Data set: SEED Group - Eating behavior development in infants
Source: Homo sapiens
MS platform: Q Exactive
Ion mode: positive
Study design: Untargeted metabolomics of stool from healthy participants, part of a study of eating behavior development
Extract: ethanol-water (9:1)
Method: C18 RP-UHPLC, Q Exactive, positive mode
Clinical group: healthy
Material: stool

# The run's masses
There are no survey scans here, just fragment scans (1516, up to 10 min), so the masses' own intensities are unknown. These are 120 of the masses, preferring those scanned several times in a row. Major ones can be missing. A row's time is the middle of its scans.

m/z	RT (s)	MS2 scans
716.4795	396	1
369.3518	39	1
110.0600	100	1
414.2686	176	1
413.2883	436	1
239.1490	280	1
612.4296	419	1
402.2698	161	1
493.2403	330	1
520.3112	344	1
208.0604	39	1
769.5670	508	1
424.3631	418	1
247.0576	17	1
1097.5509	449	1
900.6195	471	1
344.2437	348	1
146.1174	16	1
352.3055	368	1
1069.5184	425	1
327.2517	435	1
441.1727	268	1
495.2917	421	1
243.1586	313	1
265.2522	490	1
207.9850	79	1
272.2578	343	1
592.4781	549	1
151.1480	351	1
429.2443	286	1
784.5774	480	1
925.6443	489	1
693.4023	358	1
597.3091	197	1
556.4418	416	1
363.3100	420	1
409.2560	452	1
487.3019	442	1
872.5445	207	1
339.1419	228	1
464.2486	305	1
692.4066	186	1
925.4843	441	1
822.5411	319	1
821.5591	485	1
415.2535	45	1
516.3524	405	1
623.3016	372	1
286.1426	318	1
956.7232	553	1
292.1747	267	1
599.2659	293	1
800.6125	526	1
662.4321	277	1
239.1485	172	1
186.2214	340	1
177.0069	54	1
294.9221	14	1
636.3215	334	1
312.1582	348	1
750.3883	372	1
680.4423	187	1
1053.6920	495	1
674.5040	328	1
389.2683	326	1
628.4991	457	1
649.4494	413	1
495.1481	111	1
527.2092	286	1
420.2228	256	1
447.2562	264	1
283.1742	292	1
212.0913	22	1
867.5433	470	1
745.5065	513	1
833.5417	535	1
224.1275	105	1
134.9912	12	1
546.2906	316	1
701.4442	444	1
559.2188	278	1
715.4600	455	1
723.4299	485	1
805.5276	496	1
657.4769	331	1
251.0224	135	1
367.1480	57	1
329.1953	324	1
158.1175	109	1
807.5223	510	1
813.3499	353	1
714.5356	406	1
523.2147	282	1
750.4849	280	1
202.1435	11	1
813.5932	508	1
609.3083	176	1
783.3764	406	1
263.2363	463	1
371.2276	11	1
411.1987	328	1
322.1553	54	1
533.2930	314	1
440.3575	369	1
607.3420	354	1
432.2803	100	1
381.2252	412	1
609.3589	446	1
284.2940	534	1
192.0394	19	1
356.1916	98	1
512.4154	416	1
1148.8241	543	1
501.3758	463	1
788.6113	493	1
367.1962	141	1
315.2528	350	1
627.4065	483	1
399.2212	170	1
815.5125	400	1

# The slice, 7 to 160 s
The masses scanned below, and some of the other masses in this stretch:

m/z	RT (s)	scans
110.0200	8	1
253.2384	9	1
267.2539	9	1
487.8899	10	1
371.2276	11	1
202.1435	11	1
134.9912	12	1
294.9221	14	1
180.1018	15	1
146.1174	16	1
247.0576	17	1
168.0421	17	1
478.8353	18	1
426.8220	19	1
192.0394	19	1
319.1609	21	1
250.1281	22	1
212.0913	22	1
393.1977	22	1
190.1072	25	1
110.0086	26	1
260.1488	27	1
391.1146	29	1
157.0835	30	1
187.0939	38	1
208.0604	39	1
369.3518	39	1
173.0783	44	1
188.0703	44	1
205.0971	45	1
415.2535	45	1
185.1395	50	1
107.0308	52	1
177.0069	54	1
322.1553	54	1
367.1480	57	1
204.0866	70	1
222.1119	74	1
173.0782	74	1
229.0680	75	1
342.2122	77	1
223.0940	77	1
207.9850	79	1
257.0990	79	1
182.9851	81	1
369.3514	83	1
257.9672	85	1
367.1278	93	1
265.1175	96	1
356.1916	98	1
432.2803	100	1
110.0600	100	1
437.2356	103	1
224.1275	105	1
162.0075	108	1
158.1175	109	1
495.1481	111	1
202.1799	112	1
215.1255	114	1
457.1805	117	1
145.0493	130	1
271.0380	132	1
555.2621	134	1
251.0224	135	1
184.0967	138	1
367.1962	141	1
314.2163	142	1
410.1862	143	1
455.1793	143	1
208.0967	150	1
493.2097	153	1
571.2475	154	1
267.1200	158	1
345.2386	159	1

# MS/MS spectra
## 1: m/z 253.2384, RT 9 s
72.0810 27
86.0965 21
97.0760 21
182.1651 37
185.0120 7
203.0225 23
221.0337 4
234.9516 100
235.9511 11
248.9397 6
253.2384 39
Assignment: Small ions: 97.0760 C5H9N2+, 86.0965 C5H12N+, 72.0810 C4H10N+. Often a marker: 86.0965 (leucine or isoleucine immonium); isomers are possible.

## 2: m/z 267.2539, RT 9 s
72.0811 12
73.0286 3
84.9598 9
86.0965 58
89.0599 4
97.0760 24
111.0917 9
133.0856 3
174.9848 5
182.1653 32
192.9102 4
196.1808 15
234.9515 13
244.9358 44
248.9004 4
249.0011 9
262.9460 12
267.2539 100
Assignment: Best ion formula, uncertain: C15H31N4+. Confidence 0.60.
Peak assignments: 72.0811 C4H10N+ | 86.0965 C5H12N+ | 97.0760 C5H9N2+ | 111.0917 C6H11N2+ | 182.1653 C10H20N3+ (C5H11N lost) | 196.1808 C11H22N3+ (C4H9N lost) | 267.2539 C15H31N4+ precursor

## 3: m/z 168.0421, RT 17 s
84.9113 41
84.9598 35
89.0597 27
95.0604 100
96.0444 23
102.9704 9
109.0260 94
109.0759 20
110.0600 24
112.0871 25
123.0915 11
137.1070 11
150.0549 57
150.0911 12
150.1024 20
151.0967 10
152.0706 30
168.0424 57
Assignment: Best ion formula, uncertain: C6H11KNO2+. This ion alone may not settle the call.

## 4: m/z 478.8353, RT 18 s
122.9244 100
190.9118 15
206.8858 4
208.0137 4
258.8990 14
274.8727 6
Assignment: Reads as inorganic or metal-containing ion. Confidence 0.80.

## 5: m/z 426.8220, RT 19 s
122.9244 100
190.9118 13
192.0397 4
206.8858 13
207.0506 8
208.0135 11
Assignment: Reads as inorganic or metal-containing ion. Confidence 0.80.

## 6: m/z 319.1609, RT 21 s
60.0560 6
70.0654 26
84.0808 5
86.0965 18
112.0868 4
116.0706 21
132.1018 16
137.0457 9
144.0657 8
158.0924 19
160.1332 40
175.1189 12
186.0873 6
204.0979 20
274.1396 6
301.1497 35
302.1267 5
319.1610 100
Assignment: C12H23N4O6+; most likely C12H22N4O6 as [M+H]+. No structure assigned. Confidence 0.70.
Peak assignments: 70.0654 C4H8N+ | 84.0808 C5H10N+ | 86.0965 C5H12N+ | 112.0868 C5H10N3+ | 116.0706 C5H10NO2+ | 132.1018 C6H14NO2+ | 137.0457 C5H5N4O+ | 144.0657 C6H10NO3+ | 158.0924 C6H12N3O2+ | 160.1332 C8H18NO2+ | 175.1189 C6H15N4O2+ | 186.0873 C7H12N3O3+ | 204.0979 C7H14N3O4+ | 274.1396 C11H20N3O5+ (CH3NO lost) | 301.1497 C12H21N4O5+ (H2O lost) | 319.1610 C12H23N4O6+ precursor

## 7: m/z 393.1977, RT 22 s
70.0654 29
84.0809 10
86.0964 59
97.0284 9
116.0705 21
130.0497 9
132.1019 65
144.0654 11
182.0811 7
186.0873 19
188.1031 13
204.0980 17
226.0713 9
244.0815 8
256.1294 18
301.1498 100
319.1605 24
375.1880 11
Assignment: Losses from the precursor: H2O to 375.1880. Formula candidates: C15H29N4O8+ 0.51. If right, neutral C15H28N4O8, [M+H]+. If C15H29N4O8+: fragments: 375.1880 C15H27N4O7+, 319.1605 C12H23N4O6+, 301.1498 C12H21N4O5+, 256.1294 C11H18N3O4+, 244.0815 C10H14NO6+, 204.0980 C7H14N3O4+, 188.1031 C7H14N3O3+, 186.0873 C7H12N3O3+, 182.0811 C9H12NO3+, 144.0654 C6H10NO3+, 132.1019 C6H14NO2+, 130.0497 C5H8NO3+, 116.0705 C5H10NO2+, 97.0284 C5H5O2+, 86.0964 C5H12N+, 84.0809 C5H10N+, 70.0654 C4H8N+.

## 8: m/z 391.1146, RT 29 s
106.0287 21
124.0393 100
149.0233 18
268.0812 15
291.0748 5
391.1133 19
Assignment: Tentatively O=C(OC1C(O)C(O)C(OC(=O)c2cccnc2)C(O)C1O)c1cccnc1 or a related isomer (C18H18N2O8, [M+H]+). Confidence 0.52.
Peak assignments: 106.0287 C6H4NO+ | 124.0393 C6H6NO2+ | 149.0233 C8H5O3+ | 268.0812 C12H14NO6+ | 291.0748 C17H11N2O3+ | 391.1133 C18H19N2O8+ precursor
Ranked candidates for C18H18N2O8 [M+H]+: 0.13 O=C(OC1C(O)C(O)C(OC(=O)c2cccnc2)C(O)C1O)c1cccnc1 | 0.04 O=C(OCC1OC(OC(=O)c2cccnc2)C(O)C(O)C1O)c1cccnc1 (in silico) | 0.83 none of these

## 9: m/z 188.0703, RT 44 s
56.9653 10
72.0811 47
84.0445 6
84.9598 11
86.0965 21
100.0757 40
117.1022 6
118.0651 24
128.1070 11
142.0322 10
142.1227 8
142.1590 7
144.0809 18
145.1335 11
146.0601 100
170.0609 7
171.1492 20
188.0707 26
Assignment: The ion is C11H10NO2+.

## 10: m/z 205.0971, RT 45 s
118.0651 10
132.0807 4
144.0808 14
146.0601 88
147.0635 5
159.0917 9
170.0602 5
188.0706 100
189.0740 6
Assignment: [M+H]+ of Tryptophan (C11H12N2O2); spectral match. NC(Cc1c[nH]c2ccccc12)C(=O)O The isomer O=C(O)CNCc1c[nH]c2ccccc12 fits about as well. (Organoheterocyclic compounds > Indoles and derivatives).
Peak assignments: 118.0651 C8H8N+ (C3H5NO2 lost) | 132.0807 C9H10N+ (C2H3NO2 lost) | 144.0808 C10H10N+ (CH3NO2 lost) | 146.0601 C9H8NO+ (C2H5NO lost) | 159.0917 C10H11N2+ (CH2O2 lost) | 170.0602 C11H8NO+ (H2O + NH3 lost) | 188.0706 C11H10NO2+ (NH3 lost)

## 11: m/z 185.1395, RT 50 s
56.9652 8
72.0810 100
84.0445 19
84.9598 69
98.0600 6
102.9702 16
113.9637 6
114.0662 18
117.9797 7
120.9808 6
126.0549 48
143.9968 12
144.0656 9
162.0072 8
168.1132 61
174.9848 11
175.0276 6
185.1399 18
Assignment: C8H17N4O+; most likely C8H16N4O as [M+H]+. No structure assigned. Confidence 0.82.
Peak assignments: 72.0810 C4H10N+ | 84.0445 C4H6NO+ | 98.0600 C5H8NO+ (C3H9N3 lost) | 114.0662 C4H8N3O+ (C4H9N lost) | 168.1132 C8H14N3O+ (NH3 lost) | 185.1399 C8H17N4O+ precursor

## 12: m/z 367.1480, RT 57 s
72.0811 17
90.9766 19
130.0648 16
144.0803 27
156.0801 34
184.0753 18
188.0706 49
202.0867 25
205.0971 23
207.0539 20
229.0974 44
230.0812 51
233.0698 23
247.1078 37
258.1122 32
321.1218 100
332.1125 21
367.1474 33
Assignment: Likely 1-beta-D-Glucopyranosyl-L-tryptophan, NC(Cc1cn(C2OC(CO)C(O)C(O)C2O)c2ccccc12)C(=O)O or a close isomer (C17H22N2O7, [M+H]+). Confidence 0.74.
Peak assignments: 72.0811 C4H10N+ | 130.0648 C9H8N+ | 144.0803 C10H10N+ | 156.0801 C11H10N+ | 184.0753 C12H10NO+ | 188.0706 C11H10NO2+ | 202.0867 C12H12NO2+ | 205.0971 C11H13N2O2+ | 229.0974 C13H13N2O2+ | 230.0812 C13H12NO3+ | 233.0698 C15H9N2O+ | 247.1078 C13H15N2O3+ | 258.1122 C15H16NO3+ | 321.1218 C16H19NO6+• | 332.1125 C17H18NO6+ (H2O + NH3 lost) | 367.1474 C17H23N2O7+ precursor
Ranked candidates for C17H22N2O7 [M+H]+: 0.32 1-beta-D-Glucopyranosyl-L-tryptophan, NC(Cc1cn(C2OC(CO)C(O)C(O)C2O)c2ccccc12)C(=O)O | 0.06 Tryptophan 2-C-mannoside, NC(Cc1c(C2OC(CO)C(O)C(O)C2O)[nH]c2ccccc12)C(=O)O | 0.04 O=C(O)C1Cc2c([nH]c3ccccc23)C(C(O)C(O)C(O)C(O)CO)N1 | 0.58 none of these

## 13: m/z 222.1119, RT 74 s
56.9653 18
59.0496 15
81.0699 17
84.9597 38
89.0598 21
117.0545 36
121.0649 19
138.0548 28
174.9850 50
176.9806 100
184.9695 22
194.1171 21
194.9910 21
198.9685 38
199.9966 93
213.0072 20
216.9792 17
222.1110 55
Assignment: The ion is C12H16NO3+. A better scan would help confirm this. Much of the strong signal is not assigned to this ion.

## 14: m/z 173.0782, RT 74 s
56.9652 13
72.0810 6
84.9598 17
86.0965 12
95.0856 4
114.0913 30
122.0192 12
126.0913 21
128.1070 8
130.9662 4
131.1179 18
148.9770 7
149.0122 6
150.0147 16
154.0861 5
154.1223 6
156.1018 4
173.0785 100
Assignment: Not annotated.

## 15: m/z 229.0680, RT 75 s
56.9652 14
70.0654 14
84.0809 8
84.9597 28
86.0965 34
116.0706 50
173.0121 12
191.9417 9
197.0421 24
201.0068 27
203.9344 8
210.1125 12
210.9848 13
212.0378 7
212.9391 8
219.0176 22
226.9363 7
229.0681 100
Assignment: Losses from the precursor: CH4O to 197.0421. Small ions: 70.0654 C4H8N+. Often a marker: 70.0654 (proline immonium); isomers are possible.

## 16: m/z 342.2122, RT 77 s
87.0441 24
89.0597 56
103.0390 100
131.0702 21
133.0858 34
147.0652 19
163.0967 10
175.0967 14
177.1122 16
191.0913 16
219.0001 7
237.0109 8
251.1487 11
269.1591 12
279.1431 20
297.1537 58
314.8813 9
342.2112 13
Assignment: Tentatively CCOC(=O)COCCOCCOCCOCCOCCO or a related isomer (C14H28O8, [M+NH4]+). Confidence 0.51.
Peak assignments: 87.0441 C4H7O2+ | 89.0597 C4H9O2+ | 103.0390 C4H7O3+ | 131.0702 C6H11O3+ | 147.0652 C6H11O4+ | 163.0967 C7H15O4+ | 175.0967 C8H15O4+ | 177.1122 C8H17O4+ | 251.1487 C11H23O6+ (C3H9NO2 lost) | 269.1591 C11H25O7+ (C3H7NO lost) | 279.1431 C12H23O7+ | 297.1537 C12H25O8+ (C2H7N lost) | 342.2112 C14H32NO8+ precursor
Ranked candidates for C14H28O8 [M+NH4]+: 0.42 CCOC(=O)COCCOCCOCCOCCOCCO | 0.58 none of these

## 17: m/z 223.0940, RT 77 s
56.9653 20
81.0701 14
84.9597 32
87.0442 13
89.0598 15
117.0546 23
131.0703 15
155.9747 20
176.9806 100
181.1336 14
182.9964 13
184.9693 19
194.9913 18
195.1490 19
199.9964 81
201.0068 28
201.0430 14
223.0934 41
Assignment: Best ion formula, uncertain: C10H16NaO4+. This ion alone may not settle the call. Much of the strong signal is not assigned to this ion.

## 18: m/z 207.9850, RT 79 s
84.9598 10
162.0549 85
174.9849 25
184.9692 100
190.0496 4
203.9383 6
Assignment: Reads as inorganic or metal-containing ion. A better scan would help confirm this. Confidence 0.78.

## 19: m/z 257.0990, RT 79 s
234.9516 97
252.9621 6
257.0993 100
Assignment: Best ion formula, uncertain: C10H18NaO6+. This ion alone may not settle the call.

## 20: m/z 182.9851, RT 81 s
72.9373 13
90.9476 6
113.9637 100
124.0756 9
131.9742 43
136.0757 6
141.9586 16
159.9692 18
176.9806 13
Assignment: Reads as inorganic or metal-containing ion. Confidence 0.80.

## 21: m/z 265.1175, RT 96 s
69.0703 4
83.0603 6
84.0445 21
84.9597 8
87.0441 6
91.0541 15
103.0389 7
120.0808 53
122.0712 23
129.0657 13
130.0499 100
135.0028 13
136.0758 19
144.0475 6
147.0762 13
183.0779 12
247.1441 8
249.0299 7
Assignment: [M+H]+ of C13H16N2O4, probably Phenylacetylglutamine, NC(=O)CCC(NC(=O)Cc1ccccc1)C(=O)O. Confidence 0.79. Class: Carboxylic acids and derivatives. A better scan would help confirm this.
Peak assignments: 69.0703 C5H9+ | 83.0603 C4H7N2+ | 84.0445 C4H6NO+ | 87.0441 C4H7O2+ | 91.0541 C7H7+ benzyl/tropylium | 103.0389 C4H7O3+ | 120.0808 C8H10N+ | 129.0657 C5H9N2O2+ | 130.0499 C5H8NO3+ from *C(CCC(N)=O)C(=O)O | 136.0758 C8H10NO+ from *NC(=O)Cc1ccccc1 | 147.0762 C5H11N2O3+ from *NC(CCC(N)=O)C(=O)O
Ranked candidates for C13H16N2O4 [M+H]+: 0.79 Phenylacetylglutamine, NC(=O)CCC(NC(=O)Cc1ccccc1)C(=O)O | 0.21 none of these

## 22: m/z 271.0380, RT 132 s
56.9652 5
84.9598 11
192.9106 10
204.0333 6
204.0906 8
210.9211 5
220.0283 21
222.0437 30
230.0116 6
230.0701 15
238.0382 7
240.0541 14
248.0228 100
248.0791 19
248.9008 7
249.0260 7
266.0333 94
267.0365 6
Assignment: Reads as metal adduct ion. Confidence 0.66.

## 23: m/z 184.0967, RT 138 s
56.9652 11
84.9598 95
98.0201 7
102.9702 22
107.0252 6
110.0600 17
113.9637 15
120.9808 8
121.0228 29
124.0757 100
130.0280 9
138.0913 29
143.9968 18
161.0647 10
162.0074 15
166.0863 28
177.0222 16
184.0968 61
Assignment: The ion is C9H14NO3+.

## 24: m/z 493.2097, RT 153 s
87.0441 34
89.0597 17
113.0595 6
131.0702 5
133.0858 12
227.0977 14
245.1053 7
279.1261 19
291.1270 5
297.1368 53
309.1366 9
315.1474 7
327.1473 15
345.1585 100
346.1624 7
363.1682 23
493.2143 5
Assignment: Small ions: 89.0597 C4H9O2+, 87.0441 C4H7O2+. Often a marker: 89.0597 (polyethylene glycol unit); isomers are possible. Formula candidates: C26H29N4O6+ 0.09.

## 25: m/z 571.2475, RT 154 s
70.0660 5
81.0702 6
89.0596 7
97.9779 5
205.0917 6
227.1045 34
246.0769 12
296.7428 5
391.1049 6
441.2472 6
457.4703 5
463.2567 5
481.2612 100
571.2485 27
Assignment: Small ions: 89.0596 C4H9O2+, 81.0702 C6H9+.

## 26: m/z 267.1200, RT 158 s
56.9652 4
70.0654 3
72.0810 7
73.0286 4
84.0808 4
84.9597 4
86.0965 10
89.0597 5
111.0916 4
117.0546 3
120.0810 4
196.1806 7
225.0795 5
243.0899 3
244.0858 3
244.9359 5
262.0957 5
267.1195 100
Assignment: Small ions: 120.0810 C8H10N+, 117.0546 C5H9O3+, 111.0916 C6H11N2+, 89.0597 C4H9O2+, 86.0965 C5H12N+, 84.0808 C5H10N+, 73.0286 C3H5O2+, 72.0810 C4H10N+, 70.0654 C4H8N+. Often a marker: 120.0810 (phenylalanine immonium), 89.0597 (polyethylene glycol unit), 86.0965 (leucine or isoleucine immonium); isomers are possible.

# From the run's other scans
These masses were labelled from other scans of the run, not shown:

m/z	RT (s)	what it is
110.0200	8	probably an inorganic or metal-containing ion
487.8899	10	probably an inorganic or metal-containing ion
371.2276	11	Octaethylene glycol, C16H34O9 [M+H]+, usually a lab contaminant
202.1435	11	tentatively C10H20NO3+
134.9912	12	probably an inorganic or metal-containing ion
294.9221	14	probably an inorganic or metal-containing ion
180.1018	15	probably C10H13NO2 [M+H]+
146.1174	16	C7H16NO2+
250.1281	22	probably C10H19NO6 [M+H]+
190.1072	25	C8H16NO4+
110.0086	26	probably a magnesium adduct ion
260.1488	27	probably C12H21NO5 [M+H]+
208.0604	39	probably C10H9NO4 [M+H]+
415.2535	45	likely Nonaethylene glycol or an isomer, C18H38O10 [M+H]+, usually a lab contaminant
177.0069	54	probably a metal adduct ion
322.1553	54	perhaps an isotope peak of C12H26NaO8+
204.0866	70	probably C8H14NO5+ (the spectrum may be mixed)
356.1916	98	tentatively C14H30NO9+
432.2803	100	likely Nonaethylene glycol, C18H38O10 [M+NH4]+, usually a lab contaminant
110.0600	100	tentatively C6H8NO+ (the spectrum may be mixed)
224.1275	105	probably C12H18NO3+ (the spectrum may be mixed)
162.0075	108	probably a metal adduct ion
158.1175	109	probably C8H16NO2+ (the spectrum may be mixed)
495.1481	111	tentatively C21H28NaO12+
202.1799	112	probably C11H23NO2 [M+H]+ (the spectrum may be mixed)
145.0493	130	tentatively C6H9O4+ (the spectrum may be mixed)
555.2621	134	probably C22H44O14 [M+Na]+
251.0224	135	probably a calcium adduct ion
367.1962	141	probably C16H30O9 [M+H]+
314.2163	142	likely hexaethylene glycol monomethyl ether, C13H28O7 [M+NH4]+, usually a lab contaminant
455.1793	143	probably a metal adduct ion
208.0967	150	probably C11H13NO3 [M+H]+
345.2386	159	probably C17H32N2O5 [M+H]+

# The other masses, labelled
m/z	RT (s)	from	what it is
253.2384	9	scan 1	unknown
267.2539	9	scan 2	tentatively C15H31N4+
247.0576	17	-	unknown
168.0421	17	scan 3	tentatively C6H11KNO2+
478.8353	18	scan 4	probably an inorganic or metal-containing ion
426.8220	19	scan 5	probably an inorganic or metal-containing ion
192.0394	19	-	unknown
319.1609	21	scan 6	probably C12H22N4O6 [M+H]+
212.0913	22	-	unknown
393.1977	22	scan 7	unknown
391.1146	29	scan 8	tentatively O=C(OC1C(O)C(O)C(OC(=O)c2cccnc2)C(O)C1O)c1cccnc1 or an isomer, C18H18N2O8 [M+H]+
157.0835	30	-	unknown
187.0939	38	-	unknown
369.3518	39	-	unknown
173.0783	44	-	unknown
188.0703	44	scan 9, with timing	probably [M+H-NH3]+ of the molecule that gives 205.0971 (putatively Tryptophan or an isomer)
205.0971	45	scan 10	putatively Tryptophan or an isomer, C11H12N2O2 [M+H]+
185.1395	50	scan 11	probably C8H16N4O [M+H]+
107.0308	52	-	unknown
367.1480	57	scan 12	likely 1-beta-D-Glucopyranosyl-L-tryptophan or an isomer, C17H22N2O7 [M+H]+
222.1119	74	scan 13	probably C12H16NO3+ (the spectrum may be mixed)
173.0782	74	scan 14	unknown
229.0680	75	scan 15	unknown
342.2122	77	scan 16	tentatively CCOC(=O)COCCOCCOCCOCCOCCO or an isomer, C14H28O8 [M+NH4]+, usually a lab contaminant
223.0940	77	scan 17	tentatively C10H16NaO4+ (the spectrum may be mixed)
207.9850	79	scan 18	probably an inorganic or metal-containing ion
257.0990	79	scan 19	tentatively C10H18NaO6+
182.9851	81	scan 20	probably an inorganic or metal-containing ion
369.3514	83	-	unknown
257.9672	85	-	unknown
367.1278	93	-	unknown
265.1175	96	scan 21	likely Phenylacetylglutamine, C13H16N2O4 [M+H]+
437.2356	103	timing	probably [M+Na]+ of the molecule that gives 432.2803 (likely Nonaethylene glycol), usually a lab contaminant
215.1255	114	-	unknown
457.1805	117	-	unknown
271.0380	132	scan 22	probably a metal adduct ion
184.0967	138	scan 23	probably C9H14NO3+
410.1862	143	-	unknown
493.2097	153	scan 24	unknown
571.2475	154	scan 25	unknown
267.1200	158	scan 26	unknown

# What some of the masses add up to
- At 45 s, 2 masses probably come from one molecule, putatively Tryptophan or an isomer (C11H12N2O2): 205.0971 [M+H]+ and 188.0703 [M+H-NH3]+.
- At 100 s, 2 masses probably come from one molecule, likely Nonaethylene glycol (C18H38O10), usually a lab contaminant: 432.2803 [M+NH4]+ and 437.2356 [M+Na]+.